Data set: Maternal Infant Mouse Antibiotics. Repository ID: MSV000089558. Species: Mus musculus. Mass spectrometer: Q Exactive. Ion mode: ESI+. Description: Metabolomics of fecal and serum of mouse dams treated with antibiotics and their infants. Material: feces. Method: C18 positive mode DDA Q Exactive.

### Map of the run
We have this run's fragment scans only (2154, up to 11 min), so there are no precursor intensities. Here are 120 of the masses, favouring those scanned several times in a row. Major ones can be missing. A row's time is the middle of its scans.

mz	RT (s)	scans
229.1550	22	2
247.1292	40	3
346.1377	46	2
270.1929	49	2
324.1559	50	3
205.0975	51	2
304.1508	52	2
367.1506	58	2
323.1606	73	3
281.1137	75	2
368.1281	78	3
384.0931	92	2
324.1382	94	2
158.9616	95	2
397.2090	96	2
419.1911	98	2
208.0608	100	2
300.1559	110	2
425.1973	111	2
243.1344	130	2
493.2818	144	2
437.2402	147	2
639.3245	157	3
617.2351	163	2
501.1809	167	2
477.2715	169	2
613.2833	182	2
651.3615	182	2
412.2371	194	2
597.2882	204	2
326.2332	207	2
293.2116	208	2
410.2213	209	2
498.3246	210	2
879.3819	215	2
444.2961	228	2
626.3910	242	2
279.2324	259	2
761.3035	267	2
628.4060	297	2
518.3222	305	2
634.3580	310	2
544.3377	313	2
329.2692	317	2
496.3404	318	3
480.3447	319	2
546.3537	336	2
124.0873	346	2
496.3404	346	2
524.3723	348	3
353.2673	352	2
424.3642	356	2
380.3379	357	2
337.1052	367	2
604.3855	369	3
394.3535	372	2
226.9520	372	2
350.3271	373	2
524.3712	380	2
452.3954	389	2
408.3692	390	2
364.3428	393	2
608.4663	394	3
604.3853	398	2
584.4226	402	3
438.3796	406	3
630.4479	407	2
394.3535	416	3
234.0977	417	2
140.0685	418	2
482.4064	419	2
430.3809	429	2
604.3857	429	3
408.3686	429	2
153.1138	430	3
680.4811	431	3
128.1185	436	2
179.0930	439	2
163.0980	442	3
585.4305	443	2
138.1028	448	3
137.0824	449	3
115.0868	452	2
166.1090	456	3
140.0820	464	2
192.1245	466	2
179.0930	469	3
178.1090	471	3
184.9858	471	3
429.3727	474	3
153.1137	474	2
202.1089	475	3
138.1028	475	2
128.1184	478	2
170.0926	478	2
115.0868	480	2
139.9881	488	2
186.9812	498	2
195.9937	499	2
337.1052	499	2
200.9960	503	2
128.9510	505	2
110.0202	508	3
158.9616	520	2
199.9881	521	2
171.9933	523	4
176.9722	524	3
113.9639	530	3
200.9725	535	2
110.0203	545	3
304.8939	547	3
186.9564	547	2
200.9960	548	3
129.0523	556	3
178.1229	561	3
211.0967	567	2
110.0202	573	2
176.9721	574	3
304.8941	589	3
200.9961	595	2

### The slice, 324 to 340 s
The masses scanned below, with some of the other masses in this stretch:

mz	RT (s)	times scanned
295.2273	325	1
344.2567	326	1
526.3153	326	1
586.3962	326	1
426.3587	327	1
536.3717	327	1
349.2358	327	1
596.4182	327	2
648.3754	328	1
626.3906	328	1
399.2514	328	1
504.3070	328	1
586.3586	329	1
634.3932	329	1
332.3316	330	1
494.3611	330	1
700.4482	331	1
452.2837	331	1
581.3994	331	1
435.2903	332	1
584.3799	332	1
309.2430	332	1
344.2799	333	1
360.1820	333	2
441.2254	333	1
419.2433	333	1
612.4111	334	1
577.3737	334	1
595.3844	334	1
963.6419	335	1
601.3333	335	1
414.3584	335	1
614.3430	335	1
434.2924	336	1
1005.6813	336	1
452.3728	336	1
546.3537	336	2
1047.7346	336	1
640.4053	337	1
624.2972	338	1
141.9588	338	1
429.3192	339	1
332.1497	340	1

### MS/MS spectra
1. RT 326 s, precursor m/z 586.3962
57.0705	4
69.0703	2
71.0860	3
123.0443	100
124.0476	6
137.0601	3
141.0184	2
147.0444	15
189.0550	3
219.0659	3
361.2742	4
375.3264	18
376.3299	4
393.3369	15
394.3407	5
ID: Ion C31H56NO9+, likely [M+NH4]+ of C31H52O9; structure open.
Fragment ions: 123.0443 = C7H7O2+ | 147.0444 = C9H7O2+ | 375.3264 = C25H43O2+ | 393.3369 = C25H45O3+

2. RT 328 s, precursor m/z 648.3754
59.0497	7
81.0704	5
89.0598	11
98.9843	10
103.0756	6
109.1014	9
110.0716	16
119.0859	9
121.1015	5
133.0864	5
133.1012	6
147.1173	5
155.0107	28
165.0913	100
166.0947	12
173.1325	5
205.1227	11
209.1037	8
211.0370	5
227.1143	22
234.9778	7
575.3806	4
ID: Ion formula probably C33H55NNaO10+. This ion alone may not settle the call.
Fragment ions: 59.0497 = C3H7O+ | 81.0704 = C6H9+ | 89.0598 = C4H9O2+ | 103.0756 = C5H11O2+ | 109.1014 = C8H13+ | 119.0859 = C9H11+ | 121.1015 = C9H13+ | 133.0864 = C6H13O3+ | 133.1012 = C10H13+ | 147.1173 = C11H15+ | 165.0913 = C10H13O2+ | 173.1325 = C13H17+ | 205.1227 = C13H17O2+ | 211.0370 = C11H8NaO3+

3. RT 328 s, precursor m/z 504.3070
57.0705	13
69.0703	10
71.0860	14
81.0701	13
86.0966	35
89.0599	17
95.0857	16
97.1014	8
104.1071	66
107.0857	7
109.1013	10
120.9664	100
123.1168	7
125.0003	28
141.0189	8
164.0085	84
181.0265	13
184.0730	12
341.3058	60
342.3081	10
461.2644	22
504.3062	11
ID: Composition C23H48NNaO7P+; not identified further. Class: Glycerophospholipids.
Fragment ions: 57.0705 = C4H9+ | 69.0703 = C5H9+ | 71.0860 = C5H11+ | 81.0701 = C6H9+ | 86.0966 = C5H12N+ | 89.0599 = C4H9O2+ | 95.0857 = C7H11+ | 97.1014 = C7H13+ | 104.1071 = C5H14NO+ | 107.0857 = C8H11+ | 109.1013 = C8H13+ | 123.1168 = C9H15+ | 141.0189 = C6H5O4+ | 164.0085 = C2H8NNaO4P+ | 341.3058 = C21H41O3+ | 461.2644 = C21H43NaO7P+ loss of C2H5N | 504.3062 = C23H48NNaO7P+ precursor

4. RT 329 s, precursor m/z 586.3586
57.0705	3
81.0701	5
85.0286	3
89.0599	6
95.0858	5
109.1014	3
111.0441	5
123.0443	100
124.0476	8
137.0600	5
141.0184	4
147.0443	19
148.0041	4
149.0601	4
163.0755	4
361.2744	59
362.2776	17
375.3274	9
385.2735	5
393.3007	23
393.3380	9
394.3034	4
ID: Low-mass fragments fit 123.0443 C7H7O2+, 111.0441 C6H7O2+, 89.0599 C4H9O2+. No formula scored well. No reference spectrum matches.

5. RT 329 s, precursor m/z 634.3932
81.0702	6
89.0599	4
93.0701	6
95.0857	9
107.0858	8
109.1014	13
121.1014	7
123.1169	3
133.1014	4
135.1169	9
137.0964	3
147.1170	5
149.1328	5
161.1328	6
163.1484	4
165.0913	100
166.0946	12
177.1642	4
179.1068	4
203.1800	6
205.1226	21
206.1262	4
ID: Ion formula probably C33H57NNaO9+. This ion alone may not settle the call.
Fragment ions: 81.0702 = C6H9+ | 93.0701 = C7H9+ | 95.0857 = C7H11+ | 107.0858 = C8H11+ | 109.1014 = C8H13+ | 121.1014 = C9H13+ | 135.1169 = C10H15+ | 147.1170 = C11H15+ | 149.1328 = C11H17+ | 161.1328 = C12H17+ | 163.1484 = C12H19+ | 165.0913 = C10H13O2+ | 177.1642 = C13H21+ | 203.1800 = C15H23+ | 205.1226 = C13H17O2+

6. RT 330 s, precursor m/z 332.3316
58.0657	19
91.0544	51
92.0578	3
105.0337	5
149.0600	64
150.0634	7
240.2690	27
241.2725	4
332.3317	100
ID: Composition C23H42N+; not identified further. Class: Benzene and substituted derivatives.
Fragment ions: 58.0657 = C3H8N+ | 91.0544 = C7H7+ | 240.2690 = C16H34N+ loss of C7H8 | 332.3317 = C23H42N+ precursor

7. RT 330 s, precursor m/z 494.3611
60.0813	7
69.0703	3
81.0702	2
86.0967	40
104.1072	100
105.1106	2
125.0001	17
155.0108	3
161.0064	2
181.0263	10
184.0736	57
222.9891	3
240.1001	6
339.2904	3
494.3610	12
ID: Lipid LPC O-17:1 (C25H52NO6P, [M+H]+); chains and positions are not fixed.
Fragment ions: 60.0813 = C3H10N+ | 86.0967 = C5H12N+ | 104.1072 = C5H14NO+ | 125.0001 = C2H6O4P+ | 181.0263 = C5H10O5P+ | 184.0736 = C5H15NO4P+ | 240.1001 = C8H19NO5P+ | 494.3610 = C25H53NO6P+ precursor

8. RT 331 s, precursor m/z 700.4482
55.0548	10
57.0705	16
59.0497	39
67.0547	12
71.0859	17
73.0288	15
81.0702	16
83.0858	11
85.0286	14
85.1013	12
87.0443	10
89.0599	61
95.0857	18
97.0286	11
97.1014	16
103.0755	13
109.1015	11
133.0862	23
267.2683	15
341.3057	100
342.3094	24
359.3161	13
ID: Ion formula probably C33H66NO14+.
Fragment ions: 55.0548 = C4H7+ | 57.0705 = C4H9+ | 59.0497 = C3H7O+ | 67.0547 = C5H7+ | 71.0859 = C5H11+ | 73.0288 = C3H5O2+ | 81.0702 = C6H9+ | 83.0858 = C6H11+ | 85.0286 = C4H5O2+ | 85.1013 = C6H13+ | 87.0443 = C4H7O2+ | 89.0599 = C4H9O2+ | 95.0857 = C7H11+ | 97.0286 = C5H5O2+ | 97.1014 = C7H13+ | 103.0755 = C5H11O2+ | 109.1015 = C8H13+ | 133.0862 = C6H13O3+ | 267.2683 = C18H35O+ | 341.3057 = C21H41O3+ | 359.3161 = C21H43O4+

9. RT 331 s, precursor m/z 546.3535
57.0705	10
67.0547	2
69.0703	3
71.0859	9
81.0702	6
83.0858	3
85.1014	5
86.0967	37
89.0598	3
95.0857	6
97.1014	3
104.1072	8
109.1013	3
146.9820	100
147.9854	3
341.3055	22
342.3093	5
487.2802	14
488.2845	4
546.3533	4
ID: Ion C26H54NNaO7P+, likely [M+Na]+ of C26H54NO7P; structure open.
Fragment ions: 57.0705 = C4H9+ | 71.0859 = C5H11+ | 81.0702 = C6H9+ | 85.1014 = C6H13+ | 86.0967 = C5H12N+ | 95.0857 = C7H11+ | 104.1072 = C5H14NO+ | 146.9820 = C2H5NaO4P+ | 341.3055 = C21H41O3+ | 487.2802 = C23H45NaO7P+ loss of C3H9N | 546.3533 = C26H54NNaO7P+ precursor

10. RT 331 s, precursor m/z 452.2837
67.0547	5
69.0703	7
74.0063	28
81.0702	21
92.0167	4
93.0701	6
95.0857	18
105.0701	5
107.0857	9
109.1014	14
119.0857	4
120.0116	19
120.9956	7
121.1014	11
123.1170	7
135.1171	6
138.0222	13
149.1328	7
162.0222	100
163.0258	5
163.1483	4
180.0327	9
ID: [M+H]+ of C25H41NO4S; best candidate, uncertain: CC(=O)NC(CS(=O)CC=C(C)CCC=C(C)CCC=C(C)CCC=C(C)C)C(=O)O.
Possible structures for C25H41NO4S [M+H]+ (probability): CC(=O)NC(CS(=O)CC=C(C)CCC=C(C)CCC=C(C)CCC=C(C)C)C(=O)O (0.53) | other (0.47)
Fragment ions: 67.0547 = C5H7+ | 69.0703 = C5H9+ | 74.0063 = C2H4NS+ | 81.0702 = C6H9+ | 93.0701 = C7H9+ | 95.0857 = C7H11+ | 105.0701 = C8H9+ | 107.0857 = C8H11+ | 109.1014 = C8H13+ | 119.0857 = C9H11+ | 120.0116 = C3H6NO2S+ | 120.9956 = C3H5O3S+ | 121.1014 = C9H13+ | 123.1170 = C9H15+ | 135.1171 = C10H15+ | 138.0222 = C3H8NO3S+ | 149.1328 = C11H17+ | 162.0222 = C5H8NO3S+ | 163.1483 = C12H19+ | 180.0327 = C5H10NO4S+

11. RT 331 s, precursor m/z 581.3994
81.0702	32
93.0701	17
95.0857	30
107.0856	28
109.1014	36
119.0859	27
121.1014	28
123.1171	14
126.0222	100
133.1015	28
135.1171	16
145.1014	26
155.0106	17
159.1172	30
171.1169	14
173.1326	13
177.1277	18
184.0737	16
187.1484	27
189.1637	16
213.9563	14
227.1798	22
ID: Ion formula probably C32H57N2O5S+.
Fragment ions: 81.0702 = C6H9+ | 93.0701 = C7H9+ | 95.0857 = C7H11+ | 107.0856 = C8H11+ | 109.1014 = C8H13+ | 119.0859 = C9H11+ | 121.1014 = C9H13+ | 123.1171 = C9H15+ | 126.0222 = C2H8NO3S+ | 133.1015 = C10H13+ | 135.1171 = C10H15+ | 145.1014 = C11H13+ | 159.1172 = C12H15+ | 171.1169 = C13H15+ | 173.1326 = C13H17+ | 177.1277 = C12H17O+ | 187.1484 = C14H19+ | 189.1637 = C14H21+ | 227.1798 = C17H23+

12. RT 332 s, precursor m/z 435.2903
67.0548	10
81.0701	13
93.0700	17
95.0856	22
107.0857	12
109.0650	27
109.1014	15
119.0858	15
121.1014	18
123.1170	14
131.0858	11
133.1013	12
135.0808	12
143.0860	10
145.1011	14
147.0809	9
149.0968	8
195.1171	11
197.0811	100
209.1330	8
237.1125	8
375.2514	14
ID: Composition C29H39O3+; not identified further. A better scan would help confirm this.
Fragment ions: 67.0548 = C5H7+ | 81.0701 = C6H9+ | 93.0700 = C7H9+ | 95.0856 = C7H11+ | 107.0857 = C8H11+ | 109.0650 = C7H9O+ | 109.1014 = C8H13+ | 119.0858 = C9H11+ | 121.1014 = C9H13+ | 123.1170 = C9H15+ | 131.0858 = C10H11+ | 133.1013 = C10H13+ | 135.0808 = C9H11O+ | 143.0860 = C11H11+ | 145.1011 = C11H13+ | 147.0809 = C10H11O+ | 149.0968 = C10H13O+ | 195.1171 = C15H15+ | 209.1330 = C16H17+

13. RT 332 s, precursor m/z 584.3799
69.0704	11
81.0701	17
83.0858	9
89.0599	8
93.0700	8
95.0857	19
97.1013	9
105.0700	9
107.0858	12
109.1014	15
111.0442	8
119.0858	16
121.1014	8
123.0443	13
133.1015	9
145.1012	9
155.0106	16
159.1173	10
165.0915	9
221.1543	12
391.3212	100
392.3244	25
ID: Ion formula probably C31H54NO9+.
Fragment ions: 69.0704 = C5H9+ | 81.0701 = C6H9+ | 83.0858 = C6H11+ | 93.0700 = C7H9+ | 95.0857 = C7H11+ | 97.1013 = C7H13+ | 105.0700 = C8H9+ | 107.0858 = C8H11+ | 109.1014 = C8H13+ | 111.0442 = C6H7O2+ | 119.0858 = C9H11+ | 121.1014 = C9H13+ | 123.0443 = C7H7O2+ | 133.1015 = C10H13+ | 145.1012 = C11H13+ | 159.1173 = C12H15+ | 165.0915 = C10H13O2+ | 221.1543 = C14H21O2+ | 391.3212 = C25H43O3+

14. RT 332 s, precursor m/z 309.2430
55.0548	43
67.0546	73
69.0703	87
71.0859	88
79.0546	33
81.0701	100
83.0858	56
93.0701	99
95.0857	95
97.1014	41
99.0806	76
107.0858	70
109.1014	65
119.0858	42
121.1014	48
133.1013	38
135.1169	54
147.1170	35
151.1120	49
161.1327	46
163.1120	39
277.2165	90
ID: Likely the lipid FA 18:3;O methyl ester (C19H32O3, [M+H]+).
Fragment ions: 55.0548 = C4H7+ | 67.0546 = C5H7+ | 69.0703 = C5H9+ | 71.0859 = C5H11+ | 79.0546 = C6H7+ | 81.0701 = C6H9+ | 83.0858 = C6H11+ | 93.0701 = C7H9+ | 95.0857 = C7H11+ | 97.1014 = C7H13+ | 99.0806 = C6H11O+ | 107.0858 = C8H11+ | 109.1014 = C8H13+ | 119.0858 = C9H11+ | 121.1014 = C9H13+ | 133.1013 = C10H13+ | 135.1169 = C10H15+ | 147.1170 = C11H15+ | 151.1120 = C10H15O+ | 161.1327 = C12H17+ | 163.1120 = C11H15O+ | 277.2165 = C18H29O2+ loss of CH4O

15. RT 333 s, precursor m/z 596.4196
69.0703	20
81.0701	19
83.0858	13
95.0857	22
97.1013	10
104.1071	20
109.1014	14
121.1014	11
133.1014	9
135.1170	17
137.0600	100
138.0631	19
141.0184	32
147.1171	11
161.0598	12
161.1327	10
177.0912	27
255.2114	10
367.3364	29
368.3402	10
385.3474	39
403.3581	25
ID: Low-mass fragments fit 161.1327 C12H17+, 147.1171 C11H15+, 141.0184 C6H5O4+, 137.0600 C8H9O2+, 135.1170 C10H15+, 133.1014 C10H13+, 121.1014 C9H13+, 109.1014 C8H13+, 104.1071 C5H14NO+, 97.1013 C7H13+, 95.0857 C7H11+, 83.0858 C6H11+, 81.0701 C6H9+, 69.0703 C5H9+. Candidate ion formulas, none certain: C30H62NO8S+ 0.09. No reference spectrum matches.

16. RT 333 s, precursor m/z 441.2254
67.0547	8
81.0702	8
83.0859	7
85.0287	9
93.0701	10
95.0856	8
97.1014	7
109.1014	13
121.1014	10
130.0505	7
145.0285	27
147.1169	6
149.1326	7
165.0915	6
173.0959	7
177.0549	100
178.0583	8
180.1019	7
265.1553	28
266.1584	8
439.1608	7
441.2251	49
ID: Ion formula probably C24H34NaO6+. This ion alone may not settle the call.
Fragment ions: 67.0547 = C5H7+ | 81.0702 = C6H9+ | 83.0859 = C6H11+ | 85.0287 = C4H5O2+ | 93.0701 = C7H9+ | 95.0856 = C7H11+ | 97.1014 = C7H13+ | 109.1014 = C8H13+ | 121.1014 = C9H13+ | 145.0285 = C9H5O2+ | 147.1169 = C11H15+ | 149.1326 = C11H17+ | 165.0915 = C10H13O2+ | 173.0959 = C12H13O+ | 177.0549 = C10H9O3+ | 441.2251 = C24H34NaO6+ precursor

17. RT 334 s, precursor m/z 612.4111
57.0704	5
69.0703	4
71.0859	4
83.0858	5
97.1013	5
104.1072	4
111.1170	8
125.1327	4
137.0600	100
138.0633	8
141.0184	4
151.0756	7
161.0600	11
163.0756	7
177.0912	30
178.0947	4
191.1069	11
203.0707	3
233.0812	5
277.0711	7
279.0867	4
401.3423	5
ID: Ion C33H58NO9+, likely [M+NH4]+ of C33H54O9; structure open. Class: Prenol lipids.
Fragment ions: 57.0704 = C4H9+ | 71.0859 = C5H11+ | 83.0858 = C6H11+ | 97.1013 = C7H13+ | 111.1170 = C8H15+ | 125.1327 = C9H17+ | 137.0600 = C8H9O2+ | 141.0184 = C6H5O4+ | 151.0756 = C9H11O2+ | 161.0600 = C10H9O2+ | 163.0756 = C10H11O2+ | 177.0912 = C11H13O2+ | 191.1069 = C12H15O2+ | 233.0812 = C13H13O4+ | 277.0711 = C14H13O6+ | 279.0867 = C14H15O6+ | 401.3423 = C27H45O2+

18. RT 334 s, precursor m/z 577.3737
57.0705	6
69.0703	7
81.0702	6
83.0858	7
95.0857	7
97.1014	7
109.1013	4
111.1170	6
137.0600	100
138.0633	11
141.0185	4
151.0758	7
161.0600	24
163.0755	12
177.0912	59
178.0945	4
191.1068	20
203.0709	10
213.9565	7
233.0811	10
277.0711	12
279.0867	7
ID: Comes out with scan 17, and together they fit one molecule, C33H54O9, as [M+NH4]+ there and [M+H-H2O]+ here. Going by this scan only: Candidate ion formulas, none certain: C33H53O8+ 0.73. Top candidate: [M+H]+ of C33H52O8. If C33H53O8+: fragment formulas: 279.0867 C14H15O6+, 277.0711 C14H13O6+, 233.0811 C13H13O4+, 203.0709 C12H11O3+, 191.1068 C12H15O2+, 177.0912 C11H13O2+, 163.0755 C10H11O2+, 161.0600 C10H9O2+, 151.0758 C9H11O2+, 141.0185 C6H5O4+, 137.0600 C8H9O2+, 111.1170 C8H15+, 97.1014 C7H13+, 95.0857 C7H11+, 83.0858 C6H11+, 81.0702 C6H9+, 69.0703 C5H9+, 57.0705 C4H9+. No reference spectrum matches.

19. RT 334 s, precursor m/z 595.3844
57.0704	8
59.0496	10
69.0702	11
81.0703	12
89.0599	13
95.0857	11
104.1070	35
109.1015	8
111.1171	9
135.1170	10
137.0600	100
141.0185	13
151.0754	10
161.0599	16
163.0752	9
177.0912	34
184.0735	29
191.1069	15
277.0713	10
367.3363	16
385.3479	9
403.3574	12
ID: Comes out with scan 17, and together they fit one molecule, C33H54O9, as [M+NH4]+ there and [M+H]+ here. From this scan alone: Low-mass fragments fit 141.0185 C6H5O4+, 137.0600 C8H9O2+, 135.1170 C10H15+, 111.1171 C8H15+, 109.1015 C8H13+, 104.1070 C5H14NO+, 95.0857 C7H11+, 89.0599 C4H9O2+, 81.0703 C6H9+, 69.0702 C5H9+, 59.0496 C3H7O+, 57.0704 C4H9+. No formula scored well. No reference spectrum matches.

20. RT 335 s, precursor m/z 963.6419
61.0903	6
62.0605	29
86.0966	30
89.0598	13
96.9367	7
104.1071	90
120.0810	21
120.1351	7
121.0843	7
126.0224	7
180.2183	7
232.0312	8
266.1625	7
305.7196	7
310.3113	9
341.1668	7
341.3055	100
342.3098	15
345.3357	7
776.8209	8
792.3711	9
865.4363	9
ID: Likely the lipid LPE 18:0 (C23H48NO7P, [2M+H]+). This ion alone may not settle the call.
Fragment ions: 62.0605 = C2H8NO+ | 86.0966 = C5H12N+ | 89.0598 = C4H9O2+ | 104.1071 = C5H14NO+ | 120.0810 = C8H10N+ | 310.3113 = C20H40NO+ | 341.3055 = C21H41O3+

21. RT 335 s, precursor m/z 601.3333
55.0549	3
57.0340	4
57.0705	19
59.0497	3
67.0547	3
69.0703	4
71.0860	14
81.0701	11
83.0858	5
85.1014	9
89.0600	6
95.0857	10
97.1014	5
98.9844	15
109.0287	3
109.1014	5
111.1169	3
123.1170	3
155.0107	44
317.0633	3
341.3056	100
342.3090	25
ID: Likely the lipid LPI 18:0 (C27H53O12P, [M+H]+).
Fragment ions: 57.0340 = C3H5O+ | 57.0705 = C4H9+ | 71.0860 = C5H11+ | 81.0701 = C6H9+ | 83.0858 = C6H11+ | 85.1014 = C6H13+ | 89.0600 = C4H9O2+ | 95.0857 = C7H11+ | 97.1014 = C7H13+ | 98.9844 = H4O4P+ | 109.1014 = C8H13+ | 155.0107 = C3H8O5P+ | 341.3056 = C21H41O3+

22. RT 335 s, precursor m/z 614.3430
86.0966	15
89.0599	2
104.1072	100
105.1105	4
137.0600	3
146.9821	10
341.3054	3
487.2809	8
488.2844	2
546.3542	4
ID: Low-mass fragments fit 104.1072 C5H14NO+, 86.0966 C5H12N+. No formula scored well. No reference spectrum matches.

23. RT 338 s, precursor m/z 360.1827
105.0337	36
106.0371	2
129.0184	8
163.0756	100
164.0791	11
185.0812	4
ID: [M+NH4]+ of C20H22O5; best candidate, uncertain: Di(propylene glycol) dibenzoate, CC(COCC(C)OC(=O)c1ccccc1)OC(=O)c1ccccc1.
Possible structures for C20H22O5 [M+NH4]+ (probability): Di(propylene glycol) dibenzoate, CC(COCC(C)OC(=O)c1ccccc1)OC(=O)c1ccccc1 (0.63) | 2-(2-benzoyloxypropoxy)propyl benzoate, CC(COC(=O)c1ccccc1)OCC(C)OC(=O)c1ccccc1 (0.14) | 2-(1-benzoyloxypropan-2-yloxy)propyl benzoate, CC(COC(=O)c1ccccc1)OC(C)COC(=O)c1ccccc1 (0.06) | 3-(3-benzoyloxypropoxy)propyl benzoate, O=C(OCCCOCCCOC(=O)c1ccccc1)c1ccccc1 (0.04) | other (0.13)
Fragment ions: 105.0337 = C7H5O+ | 129.0184 = C5H5O4+ | 163.0756 = C10H11O2+ | 185.0812 = C9H13O4+

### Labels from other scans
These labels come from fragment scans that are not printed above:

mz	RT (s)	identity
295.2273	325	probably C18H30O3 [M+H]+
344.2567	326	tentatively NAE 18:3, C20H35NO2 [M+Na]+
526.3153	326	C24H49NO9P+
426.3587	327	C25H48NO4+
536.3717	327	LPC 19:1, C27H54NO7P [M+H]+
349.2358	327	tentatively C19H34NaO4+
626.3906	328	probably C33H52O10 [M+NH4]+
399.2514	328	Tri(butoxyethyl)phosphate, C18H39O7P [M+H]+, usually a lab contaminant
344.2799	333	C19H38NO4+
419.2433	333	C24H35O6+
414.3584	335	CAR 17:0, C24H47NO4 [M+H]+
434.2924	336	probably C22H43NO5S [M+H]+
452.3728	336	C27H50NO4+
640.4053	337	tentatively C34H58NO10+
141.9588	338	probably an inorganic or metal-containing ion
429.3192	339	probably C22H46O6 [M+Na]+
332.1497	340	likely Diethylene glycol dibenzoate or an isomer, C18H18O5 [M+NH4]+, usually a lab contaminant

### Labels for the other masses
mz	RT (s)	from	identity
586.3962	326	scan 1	probably C31H52O9 [M+NH4]+
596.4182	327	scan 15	unknown
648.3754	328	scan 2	tentatively C33H55NNaO10+
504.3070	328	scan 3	C23H48NNaO7P+
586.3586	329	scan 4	unknown
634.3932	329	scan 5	tentatively C33H57NNaO9+
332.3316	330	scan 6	C23H42N+
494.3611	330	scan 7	LPC O-17:1, C25H52NO6P [M+H]+
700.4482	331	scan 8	tentatively C33H66NO14+
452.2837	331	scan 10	tentatively CC(=O)NC(CS(=O)CC=C(C)CCC=C(C)CCC=C(C)CCC=C(C)C)C(=O)O, C25H41NO4S [M+H]+
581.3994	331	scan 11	tentatively C32H57N2O5S+
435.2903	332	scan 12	probably C29H39O3+
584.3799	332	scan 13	tentatively C31H54NO9+
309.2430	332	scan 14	likely FA 18:3;O methyl ester, C19H32O3 [M+H]+
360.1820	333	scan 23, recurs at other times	tentatively Di(propylene glycol) dibenzoate, C20H22O5 [M+NH4]+, usually a lab contaminant (perhaps background, or a peak's tail)
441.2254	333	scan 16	tentatively C24H34NaO6+
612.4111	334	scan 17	probably C33H54O9 [M+NH4]+
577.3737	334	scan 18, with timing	probably [M+H-H2O]+ of the molecule that gives 612.4111 (C33H54O9)
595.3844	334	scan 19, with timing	probably [M+H]+ of the molecule that gives 612.4111 (C33H54O9)
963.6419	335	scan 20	likely LPE 18:0, C23H48NO7P [2M+H]+
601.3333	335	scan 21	likely LPI 18:0, C27H53O12P [M+H]+
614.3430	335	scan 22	unknown
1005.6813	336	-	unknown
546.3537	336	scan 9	probably C26H54NO7P [M+Na]+
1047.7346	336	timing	probably [2M+H]+ of the molecule that gives 546.3537 (C26H54NO7P)
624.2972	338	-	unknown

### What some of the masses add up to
- At 334 s, 3 masses probably come from one molecule, C33H54O9: 612.4111 [M+NH4]+, 595.3844 [M+H]+ and 577.3737 [M+H-H2O]+.
- At 336 s, 2 masses probably come from one molecule, C26H54NO7P: 546.3537 [M+Na]+ and 1047.7346 [2M+H]+.